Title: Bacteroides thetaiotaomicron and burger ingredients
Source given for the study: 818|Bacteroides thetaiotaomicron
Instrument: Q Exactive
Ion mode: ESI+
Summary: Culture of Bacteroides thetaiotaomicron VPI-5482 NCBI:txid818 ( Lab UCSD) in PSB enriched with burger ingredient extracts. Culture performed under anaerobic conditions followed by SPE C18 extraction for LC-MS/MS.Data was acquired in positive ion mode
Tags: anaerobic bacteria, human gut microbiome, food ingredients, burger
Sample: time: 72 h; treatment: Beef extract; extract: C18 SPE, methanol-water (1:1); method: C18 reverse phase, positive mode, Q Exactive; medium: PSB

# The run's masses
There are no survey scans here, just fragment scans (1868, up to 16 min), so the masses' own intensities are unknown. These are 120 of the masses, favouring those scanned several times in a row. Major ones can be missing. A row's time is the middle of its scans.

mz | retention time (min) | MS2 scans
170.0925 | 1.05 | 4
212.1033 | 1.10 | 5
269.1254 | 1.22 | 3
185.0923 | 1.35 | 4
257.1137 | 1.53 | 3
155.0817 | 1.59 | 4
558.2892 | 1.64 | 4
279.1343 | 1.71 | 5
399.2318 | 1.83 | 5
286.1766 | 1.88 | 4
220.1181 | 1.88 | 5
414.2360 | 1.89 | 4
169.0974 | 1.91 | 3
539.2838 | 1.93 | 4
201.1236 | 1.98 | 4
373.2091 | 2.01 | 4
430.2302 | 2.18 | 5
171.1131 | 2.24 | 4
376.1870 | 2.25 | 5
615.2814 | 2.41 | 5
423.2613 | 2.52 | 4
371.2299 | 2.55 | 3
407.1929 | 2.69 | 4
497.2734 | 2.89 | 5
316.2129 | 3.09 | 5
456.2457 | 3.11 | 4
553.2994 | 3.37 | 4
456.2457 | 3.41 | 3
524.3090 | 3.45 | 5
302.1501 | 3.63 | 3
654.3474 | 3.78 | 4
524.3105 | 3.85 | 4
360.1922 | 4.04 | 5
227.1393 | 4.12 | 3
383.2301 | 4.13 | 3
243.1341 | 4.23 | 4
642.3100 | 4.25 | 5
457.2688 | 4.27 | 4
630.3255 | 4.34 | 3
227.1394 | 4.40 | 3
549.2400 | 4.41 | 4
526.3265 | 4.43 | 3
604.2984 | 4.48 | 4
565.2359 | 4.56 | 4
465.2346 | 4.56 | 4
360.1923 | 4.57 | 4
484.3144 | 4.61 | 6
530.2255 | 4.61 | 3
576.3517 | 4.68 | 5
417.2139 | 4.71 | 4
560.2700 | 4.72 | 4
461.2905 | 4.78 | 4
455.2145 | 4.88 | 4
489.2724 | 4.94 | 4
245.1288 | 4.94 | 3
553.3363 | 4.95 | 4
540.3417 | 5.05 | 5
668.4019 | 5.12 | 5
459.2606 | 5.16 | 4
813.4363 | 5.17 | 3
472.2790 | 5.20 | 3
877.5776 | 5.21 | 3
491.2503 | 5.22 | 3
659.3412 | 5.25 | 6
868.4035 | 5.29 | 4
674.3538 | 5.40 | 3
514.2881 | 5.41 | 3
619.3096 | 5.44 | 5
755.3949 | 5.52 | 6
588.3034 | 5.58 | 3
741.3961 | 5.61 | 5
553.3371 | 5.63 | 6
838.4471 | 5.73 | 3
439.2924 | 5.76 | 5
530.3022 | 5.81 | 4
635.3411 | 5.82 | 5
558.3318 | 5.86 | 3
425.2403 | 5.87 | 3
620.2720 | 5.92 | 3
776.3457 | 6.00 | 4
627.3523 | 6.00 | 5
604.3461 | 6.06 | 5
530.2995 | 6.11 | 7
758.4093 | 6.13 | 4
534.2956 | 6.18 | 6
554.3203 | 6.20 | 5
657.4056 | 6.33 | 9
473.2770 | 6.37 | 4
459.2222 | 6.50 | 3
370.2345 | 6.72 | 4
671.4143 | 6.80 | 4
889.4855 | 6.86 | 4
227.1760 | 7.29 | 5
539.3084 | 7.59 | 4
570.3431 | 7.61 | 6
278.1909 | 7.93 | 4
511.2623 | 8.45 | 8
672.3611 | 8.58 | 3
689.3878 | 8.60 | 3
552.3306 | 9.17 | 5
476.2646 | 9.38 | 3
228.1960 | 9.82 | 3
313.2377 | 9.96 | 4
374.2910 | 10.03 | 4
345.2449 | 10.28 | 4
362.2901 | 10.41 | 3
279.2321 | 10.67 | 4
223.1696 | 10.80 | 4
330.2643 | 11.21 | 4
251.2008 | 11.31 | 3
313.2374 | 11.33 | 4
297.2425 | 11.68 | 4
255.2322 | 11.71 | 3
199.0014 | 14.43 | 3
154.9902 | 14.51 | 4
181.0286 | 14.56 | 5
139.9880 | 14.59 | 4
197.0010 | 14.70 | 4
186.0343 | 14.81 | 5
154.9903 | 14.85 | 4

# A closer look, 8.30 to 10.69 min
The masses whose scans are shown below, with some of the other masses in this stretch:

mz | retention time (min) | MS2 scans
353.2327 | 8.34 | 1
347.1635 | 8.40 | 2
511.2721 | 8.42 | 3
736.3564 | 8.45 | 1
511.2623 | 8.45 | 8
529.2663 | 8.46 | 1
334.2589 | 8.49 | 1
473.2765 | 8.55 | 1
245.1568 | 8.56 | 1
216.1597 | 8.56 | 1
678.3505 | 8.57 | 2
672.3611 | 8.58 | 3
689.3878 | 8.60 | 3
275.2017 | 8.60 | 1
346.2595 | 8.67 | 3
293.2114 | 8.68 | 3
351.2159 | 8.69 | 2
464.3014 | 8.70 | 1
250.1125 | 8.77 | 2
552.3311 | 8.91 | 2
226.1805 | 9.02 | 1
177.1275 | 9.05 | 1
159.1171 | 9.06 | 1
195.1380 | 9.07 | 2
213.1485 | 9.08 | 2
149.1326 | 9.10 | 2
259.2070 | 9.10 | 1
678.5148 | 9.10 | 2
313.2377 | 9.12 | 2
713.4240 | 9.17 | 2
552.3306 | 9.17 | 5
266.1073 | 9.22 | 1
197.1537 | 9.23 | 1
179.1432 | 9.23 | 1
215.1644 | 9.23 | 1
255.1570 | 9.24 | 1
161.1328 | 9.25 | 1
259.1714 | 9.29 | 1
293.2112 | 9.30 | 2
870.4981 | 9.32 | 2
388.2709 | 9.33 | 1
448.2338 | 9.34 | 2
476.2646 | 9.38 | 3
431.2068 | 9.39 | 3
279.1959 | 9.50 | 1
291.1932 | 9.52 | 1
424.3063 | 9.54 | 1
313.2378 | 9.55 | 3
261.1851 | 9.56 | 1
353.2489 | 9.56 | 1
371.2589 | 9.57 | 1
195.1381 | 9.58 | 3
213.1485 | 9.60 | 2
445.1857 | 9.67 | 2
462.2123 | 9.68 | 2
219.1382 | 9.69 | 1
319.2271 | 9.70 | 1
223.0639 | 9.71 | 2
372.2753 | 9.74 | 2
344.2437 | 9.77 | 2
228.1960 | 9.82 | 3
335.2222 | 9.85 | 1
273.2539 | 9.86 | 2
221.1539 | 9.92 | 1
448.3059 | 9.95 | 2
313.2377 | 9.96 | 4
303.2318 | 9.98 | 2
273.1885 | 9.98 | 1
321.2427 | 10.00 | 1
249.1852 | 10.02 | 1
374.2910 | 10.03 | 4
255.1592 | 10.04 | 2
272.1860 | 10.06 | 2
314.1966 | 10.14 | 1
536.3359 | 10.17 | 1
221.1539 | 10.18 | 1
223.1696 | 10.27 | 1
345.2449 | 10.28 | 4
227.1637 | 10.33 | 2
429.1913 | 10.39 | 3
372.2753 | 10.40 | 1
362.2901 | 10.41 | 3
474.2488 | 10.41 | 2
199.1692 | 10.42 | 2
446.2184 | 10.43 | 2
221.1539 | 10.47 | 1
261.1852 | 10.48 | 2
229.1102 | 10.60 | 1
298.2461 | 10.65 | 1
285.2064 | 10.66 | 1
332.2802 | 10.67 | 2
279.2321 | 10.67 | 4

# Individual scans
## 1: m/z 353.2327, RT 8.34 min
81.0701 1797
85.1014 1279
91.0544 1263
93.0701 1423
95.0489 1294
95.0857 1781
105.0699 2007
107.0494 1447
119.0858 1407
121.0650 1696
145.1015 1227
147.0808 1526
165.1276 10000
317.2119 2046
The ion is C20H33O5+.

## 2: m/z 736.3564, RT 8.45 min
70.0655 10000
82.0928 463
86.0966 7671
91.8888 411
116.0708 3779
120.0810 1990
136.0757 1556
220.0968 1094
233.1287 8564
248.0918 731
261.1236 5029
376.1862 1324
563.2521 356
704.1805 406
C38H50N5O10+; most likely C38H49N5O10 as [M+H]+. No structure assigned. Class: Carboxylic acids and derivatives.

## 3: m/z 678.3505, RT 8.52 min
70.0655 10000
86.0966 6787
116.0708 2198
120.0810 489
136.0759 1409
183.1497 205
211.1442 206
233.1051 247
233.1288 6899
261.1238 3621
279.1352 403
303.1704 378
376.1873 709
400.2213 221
C36H48N5O8+; most likely C36H47N5O8 as [M+H]+. No structure assigned.

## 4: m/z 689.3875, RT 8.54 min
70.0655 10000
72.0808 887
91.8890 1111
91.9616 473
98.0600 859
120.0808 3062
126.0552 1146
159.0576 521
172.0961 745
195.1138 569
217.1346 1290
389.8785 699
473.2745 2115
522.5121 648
Tentative composition C34H53N6O9+. Another ion of the same compound would help confirm this.

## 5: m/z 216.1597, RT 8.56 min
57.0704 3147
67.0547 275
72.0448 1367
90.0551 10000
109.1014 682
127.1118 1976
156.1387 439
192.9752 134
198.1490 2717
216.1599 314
C11H22NO3+; most likely C11H21NO3 as [M+H]+. No structure assigned. Class: Carboxylic acids and derivatives.

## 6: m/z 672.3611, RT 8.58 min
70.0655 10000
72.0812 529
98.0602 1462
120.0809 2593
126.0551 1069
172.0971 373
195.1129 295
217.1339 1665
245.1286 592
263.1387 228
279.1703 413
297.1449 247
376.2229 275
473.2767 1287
C34H50N5O9+; most likely C34H49N5O9 as [M+H]+. No structure assigned.

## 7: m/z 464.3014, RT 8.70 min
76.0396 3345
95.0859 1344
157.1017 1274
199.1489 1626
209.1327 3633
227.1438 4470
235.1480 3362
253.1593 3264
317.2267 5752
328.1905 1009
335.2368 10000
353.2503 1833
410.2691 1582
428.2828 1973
C26H42NO6+; most likely C26H41NO6 as [M+H]+. No structure assigned. Class: Steroids and steroid derivatives.
Ranked candidates for C26H41NO6 [M+H]+:
7-oxo-glycodeoxycholate, CC(CCC(=O)NCC(=O)O)C1CCC2C3C(=O)CC4CC(O)CCC4(C)C3CC(O)C12C 50%
something else 50%

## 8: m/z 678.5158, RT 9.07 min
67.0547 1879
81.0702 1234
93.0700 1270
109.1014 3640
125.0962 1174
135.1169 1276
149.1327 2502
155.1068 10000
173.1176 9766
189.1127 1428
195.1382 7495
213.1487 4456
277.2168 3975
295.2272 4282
C36H72NO10+; most likely C36H68O10 as [M+NH4]+. No structure assigned.

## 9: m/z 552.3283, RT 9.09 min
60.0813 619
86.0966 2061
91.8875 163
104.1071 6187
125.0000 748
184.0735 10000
A weak lead: LPC 18:2;O2, C26H50NO9P, [M+H]+.

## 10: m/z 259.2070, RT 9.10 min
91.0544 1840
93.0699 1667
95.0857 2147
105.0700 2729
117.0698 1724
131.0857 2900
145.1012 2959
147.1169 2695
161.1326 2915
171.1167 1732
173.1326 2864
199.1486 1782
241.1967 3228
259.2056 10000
Losses from the precursor: H2O to 241.1967. The ion is C18H27O+. Class: Fatty Acyls.

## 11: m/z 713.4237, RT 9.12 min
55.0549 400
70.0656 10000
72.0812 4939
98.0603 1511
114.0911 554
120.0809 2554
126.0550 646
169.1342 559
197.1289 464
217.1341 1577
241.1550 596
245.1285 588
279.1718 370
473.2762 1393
Low-mass fragments fit 126.0550 C6H8NO2+, 120.0809 C8H10N+, 98.0603 C5H8NO+, 72.0812 C4H10N+, 70.0656 C4H8N+. Ranked ion formulas (unconfirmed): C36H61N2O12+ 0.09.

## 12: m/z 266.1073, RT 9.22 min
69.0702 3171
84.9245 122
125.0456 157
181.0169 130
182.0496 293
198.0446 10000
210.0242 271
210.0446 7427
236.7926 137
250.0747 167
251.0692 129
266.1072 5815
C11H16N5OS+; most likely C11H15N5OS as [M+H]+. No structure assigned. Class: Imidazopyrimidines.
Ranked candidates for C11H15N5OS [M+H]+:
CSc1nc(NCC=C(C)C)c2[nH]c(=O)[nH]c2n1 (in silico) 14%
something else 86%

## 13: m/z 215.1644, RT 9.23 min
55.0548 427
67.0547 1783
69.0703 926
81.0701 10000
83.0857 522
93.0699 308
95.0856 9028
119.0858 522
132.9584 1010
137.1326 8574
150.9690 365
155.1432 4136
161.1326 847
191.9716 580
Losses from the precursor: C2H4O2 to 155.1432. C12H23O3+; most likely C12H22O3 as [M+H]+. No structure assigned.

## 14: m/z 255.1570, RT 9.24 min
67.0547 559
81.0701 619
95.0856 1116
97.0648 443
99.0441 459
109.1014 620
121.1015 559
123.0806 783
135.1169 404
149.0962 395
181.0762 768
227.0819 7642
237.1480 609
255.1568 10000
Tentative composition C12H24NaO4+.

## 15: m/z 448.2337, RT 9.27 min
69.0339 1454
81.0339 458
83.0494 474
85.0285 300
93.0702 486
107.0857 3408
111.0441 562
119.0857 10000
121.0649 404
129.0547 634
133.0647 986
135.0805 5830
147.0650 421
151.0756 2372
C24H34NO7+; most likely C24H30O7 as [M+NH4]+. No structure assigned.

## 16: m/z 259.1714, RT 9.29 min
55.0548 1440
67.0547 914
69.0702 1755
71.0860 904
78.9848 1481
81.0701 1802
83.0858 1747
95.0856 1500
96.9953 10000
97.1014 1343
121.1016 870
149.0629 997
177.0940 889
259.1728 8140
Low-mass fragments fit 95.0856 C7H11+, 83.0858 C6H11+, 81.0701 C6H9+, 69.0702 C5H9+, 55.0548 C4H7+.

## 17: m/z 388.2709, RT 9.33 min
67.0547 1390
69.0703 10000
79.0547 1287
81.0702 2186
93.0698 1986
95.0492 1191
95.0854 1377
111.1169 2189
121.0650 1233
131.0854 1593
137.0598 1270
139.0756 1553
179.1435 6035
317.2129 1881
Low-mass fragments fit 131.0854 C10H11+, 111.1169 C8H15+, 93.0698 C7H9+, 81.0702 C6H9+, 69.0703 C5H9+. Ranked ion formulas (unconfirmed): C20H38NO6+ 0.44; C21H42NOS2+ 0.22. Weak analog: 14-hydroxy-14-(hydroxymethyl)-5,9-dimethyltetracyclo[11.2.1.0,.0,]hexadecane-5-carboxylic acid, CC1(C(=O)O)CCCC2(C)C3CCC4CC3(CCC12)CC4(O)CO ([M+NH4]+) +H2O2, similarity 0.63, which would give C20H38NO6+.

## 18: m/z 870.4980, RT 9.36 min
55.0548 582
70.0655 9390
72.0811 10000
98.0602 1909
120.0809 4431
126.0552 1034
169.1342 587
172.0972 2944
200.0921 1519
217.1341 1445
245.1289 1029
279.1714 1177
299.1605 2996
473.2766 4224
C44H68N7O11+; most likely C44H67N7O11 as [M+H]+. No structure assigned. Class: Polypeptides.

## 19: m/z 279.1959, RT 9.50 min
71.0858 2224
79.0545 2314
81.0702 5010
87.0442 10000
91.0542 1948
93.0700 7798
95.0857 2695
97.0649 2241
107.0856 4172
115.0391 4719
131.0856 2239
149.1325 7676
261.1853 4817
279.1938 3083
The ion is C17H27O3+.

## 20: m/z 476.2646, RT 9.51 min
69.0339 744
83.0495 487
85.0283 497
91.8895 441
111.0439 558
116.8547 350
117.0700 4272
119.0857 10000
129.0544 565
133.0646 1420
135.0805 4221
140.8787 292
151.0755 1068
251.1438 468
Tentative composition C26H38NO7+.

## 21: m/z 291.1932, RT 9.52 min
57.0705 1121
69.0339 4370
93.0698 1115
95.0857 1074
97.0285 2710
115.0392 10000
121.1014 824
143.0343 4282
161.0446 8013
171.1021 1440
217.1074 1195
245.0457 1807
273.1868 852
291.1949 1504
Tentative composition C16H28NaO3+. Another ion of the same compound would help confirm this.

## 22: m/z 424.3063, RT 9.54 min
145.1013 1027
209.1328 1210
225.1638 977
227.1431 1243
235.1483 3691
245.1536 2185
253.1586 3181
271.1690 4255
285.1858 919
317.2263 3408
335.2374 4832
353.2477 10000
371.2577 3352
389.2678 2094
[M+NH4]+ of C24H38O5; best candidate, uncertain: 7-Ketodeoxycholic acid, CC(CCC(=O)O)C1CCC2C3C(=O)CC4CC(O)CCC4(C)C3CC(O)C12C. Class: Steroids and steroid derivatives.
Ranked candidates for C24H38O5 [M+NH4]+:
7-Ketodeoxycholic acid, CC(CCC(=O)O)C1CCC2C3C(=O)CC4CC(O)CCC4(C)C3CC(O)C12C 65%
something else 35%

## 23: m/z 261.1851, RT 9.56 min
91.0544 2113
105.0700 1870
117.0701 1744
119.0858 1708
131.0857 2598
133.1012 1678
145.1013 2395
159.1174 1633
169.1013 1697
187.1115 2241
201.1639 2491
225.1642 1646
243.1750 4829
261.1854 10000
Level 4: C17H25O2+.

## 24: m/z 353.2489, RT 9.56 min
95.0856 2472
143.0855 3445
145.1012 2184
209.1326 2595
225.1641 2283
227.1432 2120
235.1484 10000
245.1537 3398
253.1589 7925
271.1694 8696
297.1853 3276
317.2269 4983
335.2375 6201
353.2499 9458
The ion is C24H33O2+. Class: Steroids and steroid derivatives.

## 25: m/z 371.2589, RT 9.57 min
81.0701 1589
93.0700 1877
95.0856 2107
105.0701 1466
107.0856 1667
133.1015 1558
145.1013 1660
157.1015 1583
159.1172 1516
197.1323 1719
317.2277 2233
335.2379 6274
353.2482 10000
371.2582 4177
Elutes with scan 22, and the two masses fit one molecule, C24H38O5, as [M+NH4]+ there and [M+H-2H2O]+ here. The ion is then C24H35O3+.

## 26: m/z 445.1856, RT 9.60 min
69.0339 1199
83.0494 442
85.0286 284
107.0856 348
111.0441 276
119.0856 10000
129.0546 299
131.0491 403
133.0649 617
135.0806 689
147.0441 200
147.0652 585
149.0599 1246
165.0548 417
The ion is C24H29O8+.

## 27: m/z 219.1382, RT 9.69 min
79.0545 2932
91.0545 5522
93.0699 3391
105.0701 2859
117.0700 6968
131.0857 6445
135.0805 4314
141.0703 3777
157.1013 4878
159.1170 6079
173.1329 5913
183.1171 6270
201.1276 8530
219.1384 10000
The ion is C14H19O2+.

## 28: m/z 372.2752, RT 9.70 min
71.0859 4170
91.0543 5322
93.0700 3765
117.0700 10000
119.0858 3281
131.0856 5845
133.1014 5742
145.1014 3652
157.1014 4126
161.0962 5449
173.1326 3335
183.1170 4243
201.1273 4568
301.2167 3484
C20H38NO5+; most likely C20H34O5 as [M+NH4]+. No structure assigned.

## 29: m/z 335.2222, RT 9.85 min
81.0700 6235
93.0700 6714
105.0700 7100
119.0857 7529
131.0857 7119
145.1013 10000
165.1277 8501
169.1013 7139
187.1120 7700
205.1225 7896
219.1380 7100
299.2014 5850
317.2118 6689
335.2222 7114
The ion is C20H31O4+.

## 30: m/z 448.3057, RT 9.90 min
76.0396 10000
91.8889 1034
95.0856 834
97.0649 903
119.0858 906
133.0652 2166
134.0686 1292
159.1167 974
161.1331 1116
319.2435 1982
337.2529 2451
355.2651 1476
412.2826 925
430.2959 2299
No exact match. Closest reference: Ala-aMCA, CC(NC(=O)CCC(C)C1CCC2C3C(O)C(O)C4CC(O)CCC4(C)C3CCC12C)C(=O)O ([M+H-H2O]+ 462.3214), shifted by -14.0157 (-CH2). That gives C26H42NO5+. Treat the relationship as a lead only.

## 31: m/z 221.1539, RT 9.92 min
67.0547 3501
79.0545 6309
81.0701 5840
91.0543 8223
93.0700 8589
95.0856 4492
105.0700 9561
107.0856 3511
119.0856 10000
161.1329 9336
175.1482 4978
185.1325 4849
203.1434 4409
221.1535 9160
Level 3: related to the [M+H-H2O]+ ion of Walleminone, C=C1CC(O)C(O)C(C)C(=O)CC2C1CC2(C)C, with -CH2 (-14.0157 Da). Ion formula C14H21O2+. The scaffold is a hypothesis.

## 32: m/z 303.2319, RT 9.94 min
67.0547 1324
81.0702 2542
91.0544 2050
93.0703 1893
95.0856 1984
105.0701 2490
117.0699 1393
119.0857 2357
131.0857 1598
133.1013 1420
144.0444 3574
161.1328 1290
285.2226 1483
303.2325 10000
Losses from the precursor: H2O to 285.2226. Low-mass fragments fit 119.0857 C9H11+, 105.0701 C8H9+, 95.0856 C7H11+, 91.0544 C7H7+, 81.0702 C6H9+.

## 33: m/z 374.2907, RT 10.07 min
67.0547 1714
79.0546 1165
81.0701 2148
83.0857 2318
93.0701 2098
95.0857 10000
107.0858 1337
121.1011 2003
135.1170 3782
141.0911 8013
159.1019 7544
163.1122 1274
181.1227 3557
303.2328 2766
The ion is C20H40NO5+.

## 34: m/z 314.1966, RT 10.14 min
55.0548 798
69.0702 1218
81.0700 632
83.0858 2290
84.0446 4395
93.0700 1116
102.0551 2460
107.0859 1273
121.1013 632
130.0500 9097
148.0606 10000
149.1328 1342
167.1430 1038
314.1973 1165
The ion is C16H28NO5+. Class: Carboxylic acids and derivatives.

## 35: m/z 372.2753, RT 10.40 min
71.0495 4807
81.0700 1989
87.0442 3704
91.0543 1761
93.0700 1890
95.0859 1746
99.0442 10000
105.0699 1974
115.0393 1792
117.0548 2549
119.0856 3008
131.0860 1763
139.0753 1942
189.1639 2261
The ion is C20H38NO5+.

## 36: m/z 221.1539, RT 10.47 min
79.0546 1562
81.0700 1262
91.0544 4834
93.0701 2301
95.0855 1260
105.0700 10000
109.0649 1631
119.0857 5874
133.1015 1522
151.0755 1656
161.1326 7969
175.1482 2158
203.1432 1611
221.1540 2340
Level 3: related to the [M+H-H2O]+ ion of Dihydrojasmonic Acid, CCCCCC1C(=O)CCC1CC(=O)O, with +C2H2 (+26.0157 Da). That gives C14H21O2+. Most simply C2H2 more (two carbons and a double bond), position undetermined. The formula is firmer than the structure.

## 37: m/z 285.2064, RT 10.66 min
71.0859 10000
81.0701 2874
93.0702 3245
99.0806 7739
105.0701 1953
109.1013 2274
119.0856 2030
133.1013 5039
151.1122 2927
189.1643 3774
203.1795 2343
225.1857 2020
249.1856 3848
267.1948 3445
The ion is C16H29O4+.

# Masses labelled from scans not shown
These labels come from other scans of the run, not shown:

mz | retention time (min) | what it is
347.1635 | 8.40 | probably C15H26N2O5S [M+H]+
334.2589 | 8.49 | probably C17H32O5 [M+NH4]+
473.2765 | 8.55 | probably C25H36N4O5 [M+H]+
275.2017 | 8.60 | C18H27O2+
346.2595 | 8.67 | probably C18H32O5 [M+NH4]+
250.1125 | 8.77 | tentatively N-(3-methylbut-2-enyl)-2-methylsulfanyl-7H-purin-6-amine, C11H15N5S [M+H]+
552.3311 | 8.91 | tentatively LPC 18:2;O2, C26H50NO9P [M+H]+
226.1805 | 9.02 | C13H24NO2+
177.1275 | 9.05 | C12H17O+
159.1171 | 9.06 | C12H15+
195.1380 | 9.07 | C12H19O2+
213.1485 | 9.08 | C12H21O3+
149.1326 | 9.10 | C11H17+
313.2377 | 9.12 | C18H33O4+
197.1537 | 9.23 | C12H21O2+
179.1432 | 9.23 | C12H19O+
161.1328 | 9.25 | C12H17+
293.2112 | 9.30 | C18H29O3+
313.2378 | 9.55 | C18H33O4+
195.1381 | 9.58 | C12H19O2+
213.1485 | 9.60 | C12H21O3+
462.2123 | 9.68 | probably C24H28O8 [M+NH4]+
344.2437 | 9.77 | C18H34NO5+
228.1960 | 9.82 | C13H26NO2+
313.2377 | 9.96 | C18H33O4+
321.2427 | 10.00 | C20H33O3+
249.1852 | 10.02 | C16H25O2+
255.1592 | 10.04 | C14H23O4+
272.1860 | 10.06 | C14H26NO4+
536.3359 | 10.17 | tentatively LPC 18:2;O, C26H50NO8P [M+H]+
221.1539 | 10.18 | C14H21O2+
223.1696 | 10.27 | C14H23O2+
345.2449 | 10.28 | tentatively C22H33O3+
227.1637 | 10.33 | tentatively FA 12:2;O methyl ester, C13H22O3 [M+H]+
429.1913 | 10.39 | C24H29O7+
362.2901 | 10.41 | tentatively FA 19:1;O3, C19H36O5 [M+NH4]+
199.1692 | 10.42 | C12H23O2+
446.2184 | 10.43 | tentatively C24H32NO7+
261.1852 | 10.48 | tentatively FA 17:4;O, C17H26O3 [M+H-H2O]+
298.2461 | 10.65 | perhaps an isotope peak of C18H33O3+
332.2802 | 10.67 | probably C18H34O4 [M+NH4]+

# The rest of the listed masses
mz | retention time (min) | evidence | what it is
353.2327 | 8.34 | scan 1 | C20H33O5+
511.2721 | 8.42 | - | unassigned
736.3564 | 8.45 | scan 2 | probably C38H49N5O10 [M+H]+
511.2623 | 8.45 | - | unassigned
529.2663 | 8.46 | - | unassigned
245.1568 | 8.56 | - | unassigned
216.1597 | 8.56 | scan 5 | probably C11H21NO3 [M+H]+
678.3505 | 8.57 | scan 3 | probably C36H47N5O8 [M+H]+
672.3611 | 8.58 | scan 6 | probably C34H49N5O9 [M+H]+
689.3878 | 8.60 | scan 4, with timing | probably [M+NH4]+ of the molecule that gives 672.3611 (C34H49N5O9)
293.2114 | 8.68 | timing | probably [M+H-2H2O]+ of the molecule that gives 346.2595 (C18H32O5)
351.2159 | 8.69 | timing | probably [M+Na]+ of the molecule that gives 346.2595 (C18H32O5)
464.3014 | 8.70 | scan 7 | probably C26H41NO6 [M+H]+
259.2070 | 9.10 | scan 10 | C18H27O+
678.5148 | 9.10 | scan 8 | probably C36H68O10 [M+NH4]+
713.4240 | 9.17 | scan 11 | unassigned
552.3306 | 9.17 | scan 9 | tentatively LPC 18:2;O2, C26H50NO9P [M+H]+
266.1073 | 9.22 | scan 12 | probably C11H15N5OS [M+H]+
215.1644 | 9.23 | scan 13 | probably C12H22O3 [M+H]+
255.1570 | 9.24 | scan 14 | tentatively C12H24NaO4+
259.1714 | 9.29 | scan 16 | unassigned
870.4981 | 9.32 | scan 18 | probably C44H67N7O11 [M+H]+
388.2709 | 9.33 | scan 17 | unassigned
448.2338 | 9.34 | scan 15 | probably C24H30O7 [M+NH4]+
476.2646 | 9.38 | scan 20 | tentatively C26H38NO7+
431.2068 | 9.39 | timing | probably [M+H]+ of the molecule that gives 448.2338 (C24H30O7)
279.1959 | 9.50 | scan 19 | C17H27O3+
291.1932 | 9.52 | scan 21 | tentatively C16H28NaO3+
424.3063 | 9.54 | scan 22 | tentatively 7-Ketodeoxycholic acid, C24H38O5 [M+NH4]+
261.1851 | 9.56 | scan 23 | C17H25O2+
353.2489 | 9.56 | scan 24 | C24H33O2+
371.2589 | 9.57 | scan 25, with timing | probably [M+H-2H2O]+ of the molecule that gives 424.3063 (tentatively 7-Ketodeoxycholic acid)
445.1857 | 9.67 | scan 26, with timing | probably [M+H]+ of the molecule that gives 462.2123 (C24H28O8)
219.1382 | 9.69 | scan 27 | C14H19O2+
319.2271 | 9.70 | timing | probably [M+H-2H2O]+ of the molecule that gives 372.2753 (C20H34O5)
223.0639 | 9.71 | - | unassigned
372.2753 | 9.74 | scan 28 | probably C20H34O5 [M+NH4]+
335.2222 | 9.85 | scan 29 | C20H31O4+
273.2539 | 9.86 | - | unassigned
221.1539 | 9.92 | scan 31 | C14H21O2+
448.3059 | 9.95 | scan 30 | C26H42NO5+
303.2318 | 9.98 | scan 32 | unassigned
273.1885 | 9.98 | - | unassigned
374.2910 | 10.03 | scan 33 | C20H40NO5+
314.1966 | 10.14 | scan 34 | C16H28NO5+
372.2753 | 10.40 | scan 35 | C20H38NO5+
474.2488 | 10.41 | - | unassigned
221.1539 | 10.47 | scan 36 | C14H21O2+
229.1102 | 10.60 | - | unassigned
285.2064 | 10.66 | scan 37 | C16H29O4+
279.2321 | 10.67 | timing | probably [M+H-2H2O]+ of the molecule that gives 332.2802 (C18H34O4)

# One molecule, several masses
- At 8.58 min, 2 masses probably come from one molecule, C34H49N5O9: 672.3611 [M+H]+ and 689.3878 [M+NH4]+.
- At 8.67 min, 3 masses probably come from one molecule, C18H32O5: 346.2595 [M+NH4]+, 351.2159 [M+Na]+ and 293.2114 [M+H-2H2O]+.
- At 9.34 min, 2 masses probably come from one molecule, C24H30O7: 448.2338 [M+NH4]+ and 431.2068 [M+H]+.
- At 9.54 min, 2 masses probably come from one molecule, tentatively 7-Ketodeoxycholic acid (C24H38O5): 424.3063 [M+NH4]+ and 371.2589 [M+H-2H2O]+.
- At 9.68 min, 2 masses probably come from one molecule, C24H28O8: 462.2123 [M+NH4]+ and 445.1857 [M+H]+.
- At 9.74 min, 2 masses probably come from one molecule, C20H34O5: 372.2753 [M+NH4]+ and 319.2271 [M+H-2H2O]+.
- At 10.67 min, 2 masses probably come from one molecule, C18H34O4: 332.2802 [M+NH4]+ and 279.2321 [M+H-2H2O]+.